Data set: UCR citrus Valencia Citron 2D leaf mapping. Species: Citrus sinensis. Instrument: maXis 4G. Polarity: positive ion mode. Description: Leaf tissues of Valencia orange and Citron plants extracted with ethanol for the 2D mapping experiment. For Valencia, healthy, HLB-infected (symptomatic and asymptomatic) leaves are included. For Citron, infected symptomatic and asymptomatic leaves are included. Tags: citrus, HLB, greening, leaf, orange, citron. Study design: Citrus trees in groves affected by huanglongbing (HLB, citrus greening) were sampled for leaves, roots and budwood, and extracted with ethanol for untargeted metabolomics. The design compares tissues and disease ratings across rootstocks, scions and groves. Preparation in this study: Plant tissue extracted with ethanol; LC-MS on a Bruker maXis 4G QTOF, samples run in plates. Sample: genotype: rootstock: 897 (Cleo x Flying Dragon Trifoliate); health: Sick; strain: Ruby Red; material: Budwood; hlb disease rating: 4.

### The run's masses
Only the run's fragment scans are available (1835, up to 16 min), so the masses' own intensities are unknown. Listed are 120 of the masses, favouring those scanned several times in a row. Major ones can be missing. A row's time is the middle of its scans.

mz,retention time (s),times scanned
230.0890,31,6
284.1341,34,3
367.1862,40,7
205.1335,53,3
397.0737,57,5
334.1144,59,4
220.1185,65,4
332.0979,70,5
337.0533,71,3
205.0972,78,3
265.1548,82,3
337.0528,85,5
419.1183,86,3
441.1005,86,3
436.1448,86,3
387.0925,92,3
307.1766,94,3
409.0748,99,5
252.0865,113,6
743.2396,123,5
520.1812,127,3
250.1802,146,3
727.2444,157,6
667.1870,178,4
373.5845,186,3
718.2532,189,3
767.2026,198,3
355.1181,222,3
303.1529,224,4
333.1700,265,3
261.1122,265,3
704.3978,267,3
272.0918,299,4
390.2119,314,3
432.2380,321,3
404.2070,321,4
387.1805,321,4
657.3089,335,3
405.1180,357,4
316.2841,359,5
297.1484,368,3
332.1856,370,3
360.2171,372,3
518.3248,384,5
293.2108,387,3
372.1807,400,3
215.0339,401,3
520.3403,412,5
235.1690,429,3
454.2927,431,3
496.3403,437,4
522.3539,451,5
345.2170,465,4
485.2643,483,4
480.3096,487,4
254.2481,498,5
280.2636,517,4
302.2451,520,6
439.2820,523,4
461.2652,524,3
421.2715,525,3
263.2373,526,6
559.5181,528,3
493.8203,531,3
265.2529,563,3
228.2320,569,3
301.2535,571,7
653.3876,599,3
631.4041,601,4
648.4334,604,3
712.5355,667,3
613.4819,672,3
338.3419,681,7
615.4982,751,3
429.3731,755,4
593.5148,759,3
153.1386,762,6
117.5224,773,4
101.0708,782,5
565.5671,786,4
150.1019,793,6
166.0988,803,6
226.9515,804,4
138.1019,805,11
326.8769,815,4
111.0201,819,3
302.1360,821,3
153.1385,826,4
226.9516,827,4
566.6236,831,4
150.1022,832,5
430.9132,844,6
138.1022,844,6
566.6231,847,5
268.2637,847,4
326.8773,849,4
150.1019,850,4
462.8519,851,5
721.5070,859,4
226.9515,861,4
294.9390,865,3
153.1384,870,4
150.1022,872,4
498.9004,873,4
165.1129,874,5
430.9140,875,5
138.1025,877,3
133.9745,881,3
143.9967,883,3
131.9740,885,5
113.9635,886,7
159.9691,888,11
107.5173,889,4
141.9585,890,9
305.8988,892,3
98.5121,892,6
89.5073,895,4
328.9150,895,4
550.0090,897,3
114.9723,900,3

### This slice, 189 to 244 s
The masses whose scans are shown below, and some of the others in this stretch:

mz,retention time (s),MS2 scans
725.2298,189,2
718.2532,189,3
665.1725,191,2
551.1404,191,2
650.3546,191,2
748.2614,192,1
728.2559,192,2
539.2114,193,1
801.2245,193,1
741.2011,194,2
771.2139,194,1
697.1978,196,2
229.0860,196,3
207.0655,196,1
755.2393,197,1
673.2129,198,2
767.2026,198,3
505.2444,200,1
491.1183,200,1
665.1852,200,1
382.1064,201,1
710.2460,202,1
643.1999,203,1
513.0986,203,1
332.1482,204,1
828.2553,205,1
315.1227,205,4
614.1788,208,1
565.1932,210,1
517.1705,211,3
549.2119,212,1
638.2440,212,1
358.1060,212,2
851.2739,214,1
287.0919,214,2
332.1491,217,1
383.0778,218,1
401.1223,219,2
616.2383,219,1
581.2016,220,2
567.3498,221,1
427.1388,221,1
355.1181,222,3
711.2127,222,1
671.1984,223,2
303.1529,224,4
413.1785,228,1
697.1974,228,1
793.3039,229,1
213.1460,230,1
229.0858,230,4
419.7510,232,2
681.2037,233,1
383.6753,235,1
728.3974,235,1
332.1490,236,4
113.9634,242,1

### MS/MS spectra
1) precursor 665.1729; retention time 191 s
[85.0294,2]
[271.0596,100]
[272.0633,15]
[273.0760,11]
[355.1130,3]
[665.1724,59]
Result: [M+H]+ of C30H32O17; a weak lead is Apigenin 7-(6''-malonylneohesperidoside), CC1OC(OC2C(Oc3cc(O)c4c(=O)cc(-c5ccc(O)cc5)oc4c3)OC(COC(=O)CC(=O)O)C(O)C2O)C(O)C(O)C1O or something close to it.
Ranked candidates for C30H32O17 [M+H]+: 0.29 Apigenin 7-(6''-malonylneohesperidoside), CC1OC(OC2C(Oc3cc(O)c4c(=O)cc(-c5ccc(O)cc5)oc4c3)OC(COC(=O)CC(=O)O)C(O)C2O)C(O)C(O)C1O | 0.71 not listed
Peak assignments: 271.0596: C15H11O5+ | 273.0760: C15H13O5+ | 665.1724: C30H33O17+ precursor

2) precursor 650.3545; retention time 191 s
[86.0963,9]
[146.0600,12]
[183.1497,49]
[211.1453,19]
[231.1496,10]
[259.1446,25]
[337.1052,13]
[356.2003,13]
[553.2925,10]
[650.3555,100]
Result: Ion formula probably C35H48N5O7+.
Peak assignments: 86.0963: C5H12N+ | 146.0600: C9H8NO+ | 183.1497: C10H19N2O+ | 231.1496: C14H19N2O+ | 259.1446: C15H19N2O2+ | 337.1052: C18H15N3O4+• | 356.2003: C25H26NO+ | 650.3555: C35H48N5O7+ precursor

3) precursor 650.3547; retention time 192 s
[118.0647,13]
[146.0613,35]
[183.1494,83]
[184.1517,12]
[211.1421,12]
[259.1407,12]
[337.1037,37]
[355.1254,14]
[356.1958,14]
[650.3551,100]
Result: Low-mass fragments fit 118.0647 C8H8N+.

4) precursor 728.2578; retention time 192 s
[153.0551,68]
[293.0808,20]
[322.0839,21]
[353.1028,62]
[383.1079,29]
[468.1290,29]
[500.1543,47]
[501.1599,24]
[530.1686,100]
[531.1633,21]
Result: No confident match or formula.

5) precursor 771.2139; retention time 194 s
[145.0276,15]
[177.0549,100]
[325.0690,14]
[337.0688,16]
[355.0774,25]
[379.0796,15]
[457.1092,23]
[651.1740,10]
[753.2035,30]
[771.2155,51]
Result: Composition C37H39O18+; not identified further.
Peak assignments: 145.0276: C9H5O2+ | 177.0549: C10H9O3+ | 325.0690: C18H13O6+ | 379.0796: C21H15O7+ | 753.2035: C37H37O17+ | 771.2155: C37H39O18+ precursor

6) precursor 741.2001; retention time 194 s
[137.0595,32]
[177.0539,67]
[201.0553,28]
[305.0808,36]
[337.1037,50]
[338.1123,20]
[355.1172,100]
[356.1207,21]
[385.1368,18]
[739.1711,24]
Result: Ion formula probably C34H38NaO17+.
Peak assignments: 137.0595: C8H9O2+ | 177.0539: C10H9O3+ | 201.0553: C12H9O3+ | 305.0808: C19H13O4+ | 337.1037: C18H18NaO5+ | 338.1123: C18H19NaO5+• | 355.1172: C20H19O6+

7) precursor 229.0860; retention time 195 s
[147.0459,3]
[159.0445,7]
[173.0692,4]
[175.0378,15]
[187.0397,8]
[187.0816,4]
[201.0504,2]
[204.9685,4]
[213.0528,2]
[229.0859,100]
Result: Composition C14H13O3+; not identified further. Class: Coumarins and derivatives.
Ranked candidates: 0.26 Marmesin, CC(C)(O)C1Cc2cc3ccc(=O)oc3cc2O1 as [M+H-H2O]+ | 0.09 CC1(C)Oc2ccc3ccc(=O)oc3c2CC1O as [M+H-H2O]+ | 0.08 angenomalin, C=C(C)C1Cc2c(ccc3ccc(=O)oc23)O1 as [M+H]+ | 0.07 2-prop-1-en-2-yl-2,3-dihydrofuro[2,3-g]chromen-6-one, C=C(C)C1Cc2cc3oc(=O)ccc3cc2O1 as [M+H]+ | 0.50 not listed
Peak assignments: 159.0445: C10H7O2+ | 175.0378: C10H7O3+ | 187.0397: C11H7O3+ | 229.0859: C14H13O3+ precursor

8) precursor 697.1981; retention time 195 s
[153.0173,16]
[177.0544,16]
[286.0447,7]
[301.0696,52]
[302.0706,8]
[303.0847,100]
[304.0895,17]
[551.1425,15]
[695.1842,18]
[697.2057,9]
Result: Likely formula C31H36O18 ([M+H]+, ion C31H37O18+).

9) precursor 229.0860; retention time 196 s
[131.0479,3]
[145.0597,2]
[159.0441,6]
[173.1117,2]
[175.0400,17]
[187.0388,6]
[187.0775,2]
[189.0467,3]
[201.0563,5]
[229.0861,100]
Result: Composition C14H13O3+; not identified further.

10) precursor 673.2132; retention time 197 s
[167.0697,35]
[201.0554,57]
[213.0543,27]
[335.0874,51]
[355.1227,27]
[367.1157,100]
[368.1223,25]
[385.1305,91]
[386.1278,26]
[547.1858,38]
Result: Ion formula probably C33H37O15+. A better scan would help confirm this.

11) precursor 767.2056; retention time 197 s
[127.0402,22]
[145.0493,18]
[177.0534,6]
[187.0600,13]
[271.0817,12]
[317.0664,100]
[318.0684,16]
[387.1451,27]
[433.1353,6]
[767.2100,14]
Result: Likely formula C34H38O20 ([M+H]+, ion C34H39O20+).
Ranked candidates for C34H38O20 [M+H]+: 0.11 COc1cc(-c2oc3cc(O)cc(O)c3c(=O)c2OC2OC(COC(=O)CC(C)(O)CC(=O)O)C(O)C(O)C2OC2OC(C)C(=O)C(O)C2O)ccc1O (in silico) | 0.89 not listed
Peak assignments: 145.0493: C6H9O4+ | 187.0600: C8H11O5+ | 271.0817: C12H15O7+ | 317.0664: C16H13O7+ | 433.1353: C18H25O12+ | 767.2100: C34H39O20+ precursor

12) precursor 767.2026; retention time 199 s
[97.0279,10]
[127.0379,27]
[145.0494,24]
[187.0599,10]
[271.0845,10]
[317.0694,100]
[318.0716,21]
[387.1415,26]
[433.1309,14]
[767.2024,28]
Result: Likely formula C34H38O20 ([M+H]+, ion C34H39O20+).

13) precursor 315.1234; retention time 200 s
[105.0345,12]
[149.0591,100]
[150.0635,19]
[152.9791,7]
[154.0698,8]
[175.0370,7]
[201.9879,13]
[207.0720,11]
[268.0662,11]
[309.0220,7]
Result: [M+H]+ of C18H18O5; best candidate, uncertain: Diethylene glycol dibenzoate, O=C(OCCOCCOC(=O)c1ccccc1)c1ccccc1. A better scan would help confirm this.
Ranked candidates for C18H18O5 [M+H]+: 0.56 Diethylene glycol dibenzoate, O=C(OCCOCCOC(=O)c1ccccc1)c1ccccc1 | 0.44 not listed
Peak assignments: 149.0591: C9H9O2+

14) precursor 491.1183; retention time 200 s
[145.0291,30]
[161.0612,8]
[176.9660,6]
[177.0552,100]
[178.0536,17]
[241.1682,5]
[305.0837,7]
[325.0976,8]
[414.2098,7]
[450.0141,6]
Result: Composition C23H23O12+; not identified further.
Peak assignments: 145.0291: C9H5O2+ | 176.9660: C4HO8+ | 177.0552: C10H9O3+

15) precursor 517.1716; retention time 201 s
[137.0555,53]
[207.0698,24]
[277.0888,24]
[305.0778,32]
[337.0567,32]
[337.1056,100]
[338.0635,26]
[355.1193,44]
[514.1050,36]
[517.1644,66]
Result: Losses from the precursor: C6H10O5 to 355.1193.

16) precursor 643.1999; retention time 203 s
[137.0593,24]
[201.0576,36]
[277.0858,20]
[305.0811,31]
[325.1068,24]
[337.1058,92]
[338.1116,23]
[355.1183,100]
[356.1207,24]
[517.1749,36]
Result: Composition C32H35O14+; not identified further.
Peak assignments: 137.0593: C8H9O2+ | 277.0858: C18H13O3+ | 305.0811: C19H13O4+ | 325.1068: C19H17O5+ | 337.1058: C20H17O5+ | 355.1183: C20H19O6+

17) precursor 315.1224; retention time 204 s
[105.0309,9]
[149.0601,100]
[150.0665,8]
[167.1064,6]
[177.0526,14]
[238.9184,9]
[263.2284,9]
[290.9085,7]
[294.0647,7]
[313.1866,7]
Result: Likely formula C18H18O5 ([M+H]+, ion C18H19O5+).
Ranked candidates for C18H18O5 [M+H]+: 0.25 Diethylene glycol dibenzoate, O=C(OCCOCCOC(=O)c1ccccc1)c1ccccc1 | 0.03 COc1ccc(C(=O)Cc2ccc3c(c2)OCCO3)c(O)c1C | 0.72 not listed
Peak assignments: 149.0601: C9H9O2+ | 167.1064: C10H15O2+

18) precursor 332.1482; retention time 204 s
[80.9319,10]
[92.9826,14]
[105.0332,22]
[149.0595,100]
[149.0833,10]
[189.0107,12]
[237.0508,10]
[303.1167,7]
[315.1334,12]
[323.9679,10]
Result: Ion formula probably C18H22NO5+. A better scan would help confirm this.
Peak assignments: 105.0332: C7H5O+ | 149.0595: C9H9O2+ | 149.0833: C9H11NO+•

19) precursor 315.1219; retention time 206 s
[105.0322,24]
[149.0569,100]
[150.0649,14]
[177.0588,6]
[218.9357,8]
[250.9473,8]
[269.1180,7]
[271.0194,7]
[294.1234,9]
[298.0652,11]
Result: Ion formula probably C18H19O5+. A better scan would help confirm this. Much of the strong signal is not assigned to this ion.

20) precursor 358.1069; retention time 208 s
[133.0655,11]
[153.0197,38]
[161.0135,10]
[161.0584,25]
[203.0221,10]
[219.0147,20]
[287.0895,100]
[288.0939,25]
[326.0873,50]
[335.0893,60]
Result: Likely metal adduct ion.

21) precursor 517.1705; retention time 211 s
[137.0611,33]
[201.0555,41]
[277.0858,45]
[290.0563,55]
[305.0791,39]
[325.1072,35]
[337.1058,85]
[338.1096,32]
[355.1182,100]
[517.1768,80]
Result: Losses from the precursor: C6H10O5 to 355.1182, C6H12O6 to 337.1058.

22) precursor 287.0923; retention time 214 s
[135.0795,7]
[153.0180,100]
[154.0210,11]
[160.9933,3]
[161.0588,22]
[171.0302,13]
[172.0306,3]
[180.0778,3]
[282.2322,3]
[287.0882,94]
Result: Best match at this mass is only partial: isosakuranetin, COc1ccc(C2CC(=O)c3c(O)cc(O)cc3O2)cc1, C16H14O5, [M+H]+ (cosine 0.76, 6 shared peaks).

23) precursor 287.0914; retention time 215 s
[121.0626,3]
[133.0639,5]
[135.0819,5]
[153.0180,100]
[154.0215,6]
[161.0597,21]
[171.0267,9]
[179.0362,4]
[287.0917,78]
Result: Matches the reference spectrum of isosakuranetin. Formula C16H14O5, ion [M+H]+, structure COc1ccc(C2CC(=O)c3c(O)cc(O)cc3O2)cc1.
Peak assignments: 133.0639: C9H9O+ | 153.0180: C7H5O4+ | 161.0597: C10H9O2+ | 287.0917: C16H15O5+ precursor

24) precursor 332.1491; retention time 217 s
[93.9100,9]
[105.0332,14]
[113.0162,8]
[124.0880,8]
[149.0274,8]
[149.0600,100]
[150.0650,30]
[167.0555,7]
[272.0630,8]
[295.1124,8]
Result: Ion formula probably C18H22NO5+. A better scan would help confirm this.
Peak assignments: 105.0332: C7H5O+ | 149.0600: C9H9O2+

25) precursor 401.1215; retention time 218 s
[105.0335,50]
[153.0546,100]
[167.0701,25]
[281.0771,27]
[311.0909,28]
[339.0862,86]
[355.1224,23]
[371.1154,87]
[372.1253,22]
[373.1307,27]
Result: Ion formula probably C21H21O8+. A better scan would help confirm this.

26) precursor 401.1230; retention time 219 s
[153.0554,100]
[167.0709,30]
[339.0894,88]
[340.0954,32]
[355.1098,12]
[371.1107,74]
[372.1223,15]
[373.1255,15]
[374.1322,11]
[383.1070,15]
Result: Ion formula probably C21H21O8+.

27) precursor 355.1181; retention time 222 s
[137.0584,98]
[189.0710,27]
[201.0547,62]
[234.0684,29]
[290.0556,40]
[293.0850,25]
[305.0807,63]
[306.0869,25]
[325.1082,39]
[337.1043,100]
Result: Likely formula C20H18O6 ([M+H]+, ion C20H19O6+).

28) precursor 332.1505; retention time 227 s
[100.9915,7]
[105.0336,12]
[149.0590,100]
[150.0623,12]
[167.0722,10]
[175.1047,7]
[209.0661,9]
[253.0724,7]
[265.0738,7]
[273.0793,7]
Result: Ion formula probably C18H22NO5+. A better scan would help confirm this.
Peak assignments: 105.0336: C7H5O+ | 149.0590: C9H9O2+

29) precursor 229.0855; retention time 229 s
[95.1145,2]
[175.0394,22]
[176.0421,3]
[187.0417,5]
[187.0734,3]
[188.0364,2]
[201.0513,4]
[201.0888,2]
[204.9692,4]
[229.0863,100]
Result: Composition C14H13O3+; not identified further.

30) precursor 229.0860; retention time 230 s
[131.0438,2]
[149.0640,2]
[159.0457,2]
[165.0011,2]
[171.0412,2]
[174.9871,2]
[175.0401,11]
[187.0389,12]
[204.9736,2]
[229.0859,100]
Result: Likely formula C14H12O3 ([M+H]+, ion C14H13O3+).

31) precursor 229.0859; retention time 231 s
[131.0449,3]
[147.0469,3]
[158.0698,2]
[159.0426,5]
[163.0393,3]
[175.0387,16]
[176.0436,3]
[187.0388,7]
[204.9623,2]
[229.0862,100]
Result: Composition C14H13O3+; not identified further. A better scan would help confirm this.
Peak assignments: 163.0393: C9H7O3+ | 175.0387: C10H7O3+ | 187.0388: C11H7O3+ | 229.0862: C14H13O3+ precursor

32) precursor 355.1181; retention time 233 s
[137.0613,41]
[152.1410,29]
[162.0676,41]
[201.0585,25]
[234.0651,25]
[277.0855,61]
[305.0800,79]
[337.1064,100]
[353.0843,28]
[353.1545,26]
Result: Composition C20H19O6+; not identified further. Much of the strong signal is not assigned to this ion.

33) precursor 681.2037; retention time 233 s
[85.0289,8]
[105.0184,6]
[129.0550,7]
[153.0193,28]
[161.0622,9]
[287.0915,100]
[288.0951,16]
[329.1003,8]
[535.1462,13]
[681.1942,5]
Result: Likely formula C31H36O17 ([M+H]+, ion C31H37O17+).
Ranked candidates for C31H36O17 [M+H]+: 0.14 COc1ccc(C2CC(=O)c3c(O)cc(OC4OC(COC(=O)CC(=O)O)C(O)C(O)C4OC4OC(C)C(O)C(O)C4O)cc3O2)cc1 (in silico) | 0.86 not listed
Peak assignments: 85.0289: C4H5O2+ | 105.0184: C3H5O4+ | 129.0550: C6H9O3+ | 287.0915: C16H15O5+ | 329.1003: C18H17O6+ | 535.1462: C25H27O13+ | 681.1942: C31H37O17+ precursor

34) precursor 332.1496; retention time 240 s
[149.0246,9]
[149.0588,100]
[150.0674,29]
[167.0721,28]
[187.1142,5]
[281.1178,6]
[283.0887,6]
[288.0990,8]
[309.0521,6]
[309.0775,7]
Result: Composition C18H22NO5+; not identified further.
Peak assignments: 149.0588: C9H9O2+ | 150.0674: C9H10O2+• | 167.0721: C12H9N+•

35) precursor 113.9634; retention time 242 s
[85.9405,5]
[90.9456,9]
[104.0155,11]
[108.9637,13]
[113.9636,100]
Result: Likely inorganic or metal-containing ion.

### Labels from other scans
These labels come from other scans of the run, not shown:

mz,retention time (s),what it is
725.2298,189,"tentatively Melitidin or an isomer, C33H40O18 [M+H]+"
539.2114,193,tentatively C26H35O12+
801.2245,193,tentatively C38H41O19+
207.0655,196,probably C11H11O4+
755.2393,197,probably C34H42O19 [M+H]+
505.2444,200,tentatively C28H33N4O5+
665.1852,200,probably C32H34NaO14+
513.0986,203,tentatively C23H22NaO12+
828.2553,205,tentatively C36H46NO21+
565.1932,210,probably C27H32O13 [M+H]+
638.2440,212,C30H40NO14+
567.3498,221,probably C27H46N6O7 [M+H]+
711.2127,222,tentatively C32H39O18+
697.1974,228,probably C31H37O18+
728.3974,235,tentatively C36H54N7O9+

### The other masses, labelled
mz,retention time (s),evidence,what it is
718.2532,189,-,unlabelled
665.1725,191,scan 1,"tentatively Apigenin 7-(6''-malonylneohesperidoside) or an isomer, C30H32O17 [M+H]+"
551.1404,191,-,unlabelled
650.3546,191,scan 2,tentatively C35H48N5O7+
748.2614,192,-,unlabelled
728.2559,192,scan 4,unlabelled
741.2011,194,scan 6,tentatively C34H38NaO17+
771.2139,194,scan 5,C37H39O18+
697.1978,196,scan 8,probably C31H36O18 [M+H]+
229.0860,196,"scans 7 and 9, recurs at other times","C14H13O3+ (perhaps background, or a peak's tail)"
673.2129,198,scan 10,tentatively C33H37O15+
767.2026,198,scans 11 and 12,probably C34H38O20 [M+H]+
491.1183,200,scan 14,C23H23O12+
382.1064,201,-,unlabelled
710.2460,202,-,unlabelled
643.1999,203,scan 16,C32H35O14+
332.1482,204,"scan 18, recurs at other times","tentatively C18H22NO5+ (perhaps background, or a peak's tail)"
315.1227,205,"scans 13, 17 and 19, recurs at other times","tentatively Diethylene glycol dibenzoate, C18H18O5 [M+H]+, usually a lab contaminant (perhaps background, or a peak's tail)"
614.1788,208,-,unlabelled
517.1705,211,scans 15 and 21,unlabelled
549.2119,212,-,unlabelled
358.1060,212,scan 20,probably a metal adduct ion
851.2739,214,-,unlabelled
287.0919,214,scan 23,"putatively isosakuranetin, C16H14O5 [M+H]+"
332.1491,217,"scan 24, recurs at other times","tentatively C18H22NO5+ (perhaps background, or a peak's tail)"
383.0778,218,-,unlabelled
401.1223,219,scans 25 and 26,tentatively C21H21O8+
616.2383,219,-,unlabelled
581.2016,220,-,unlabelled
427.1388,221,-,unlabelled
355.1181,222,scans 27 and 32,probably C20H18O6 [M+H]+
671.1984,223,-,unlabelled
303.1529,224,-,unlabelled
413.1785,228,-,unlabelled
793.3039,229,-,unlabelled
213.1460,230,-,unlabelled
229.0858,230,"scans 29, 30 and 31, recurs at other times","probably C14H12O3 [M+H]+ (perhaps background, or a peak's tail)"
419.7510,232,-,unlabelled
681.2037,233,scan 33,probably C31H36O17 [M+H]+
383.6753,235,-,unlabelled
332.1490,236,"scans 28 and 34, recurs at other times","tentatively C18H22NO5+ (perhaps background, or a peak's tail)"
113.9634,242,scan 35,probably an inorganic or metal-containing ion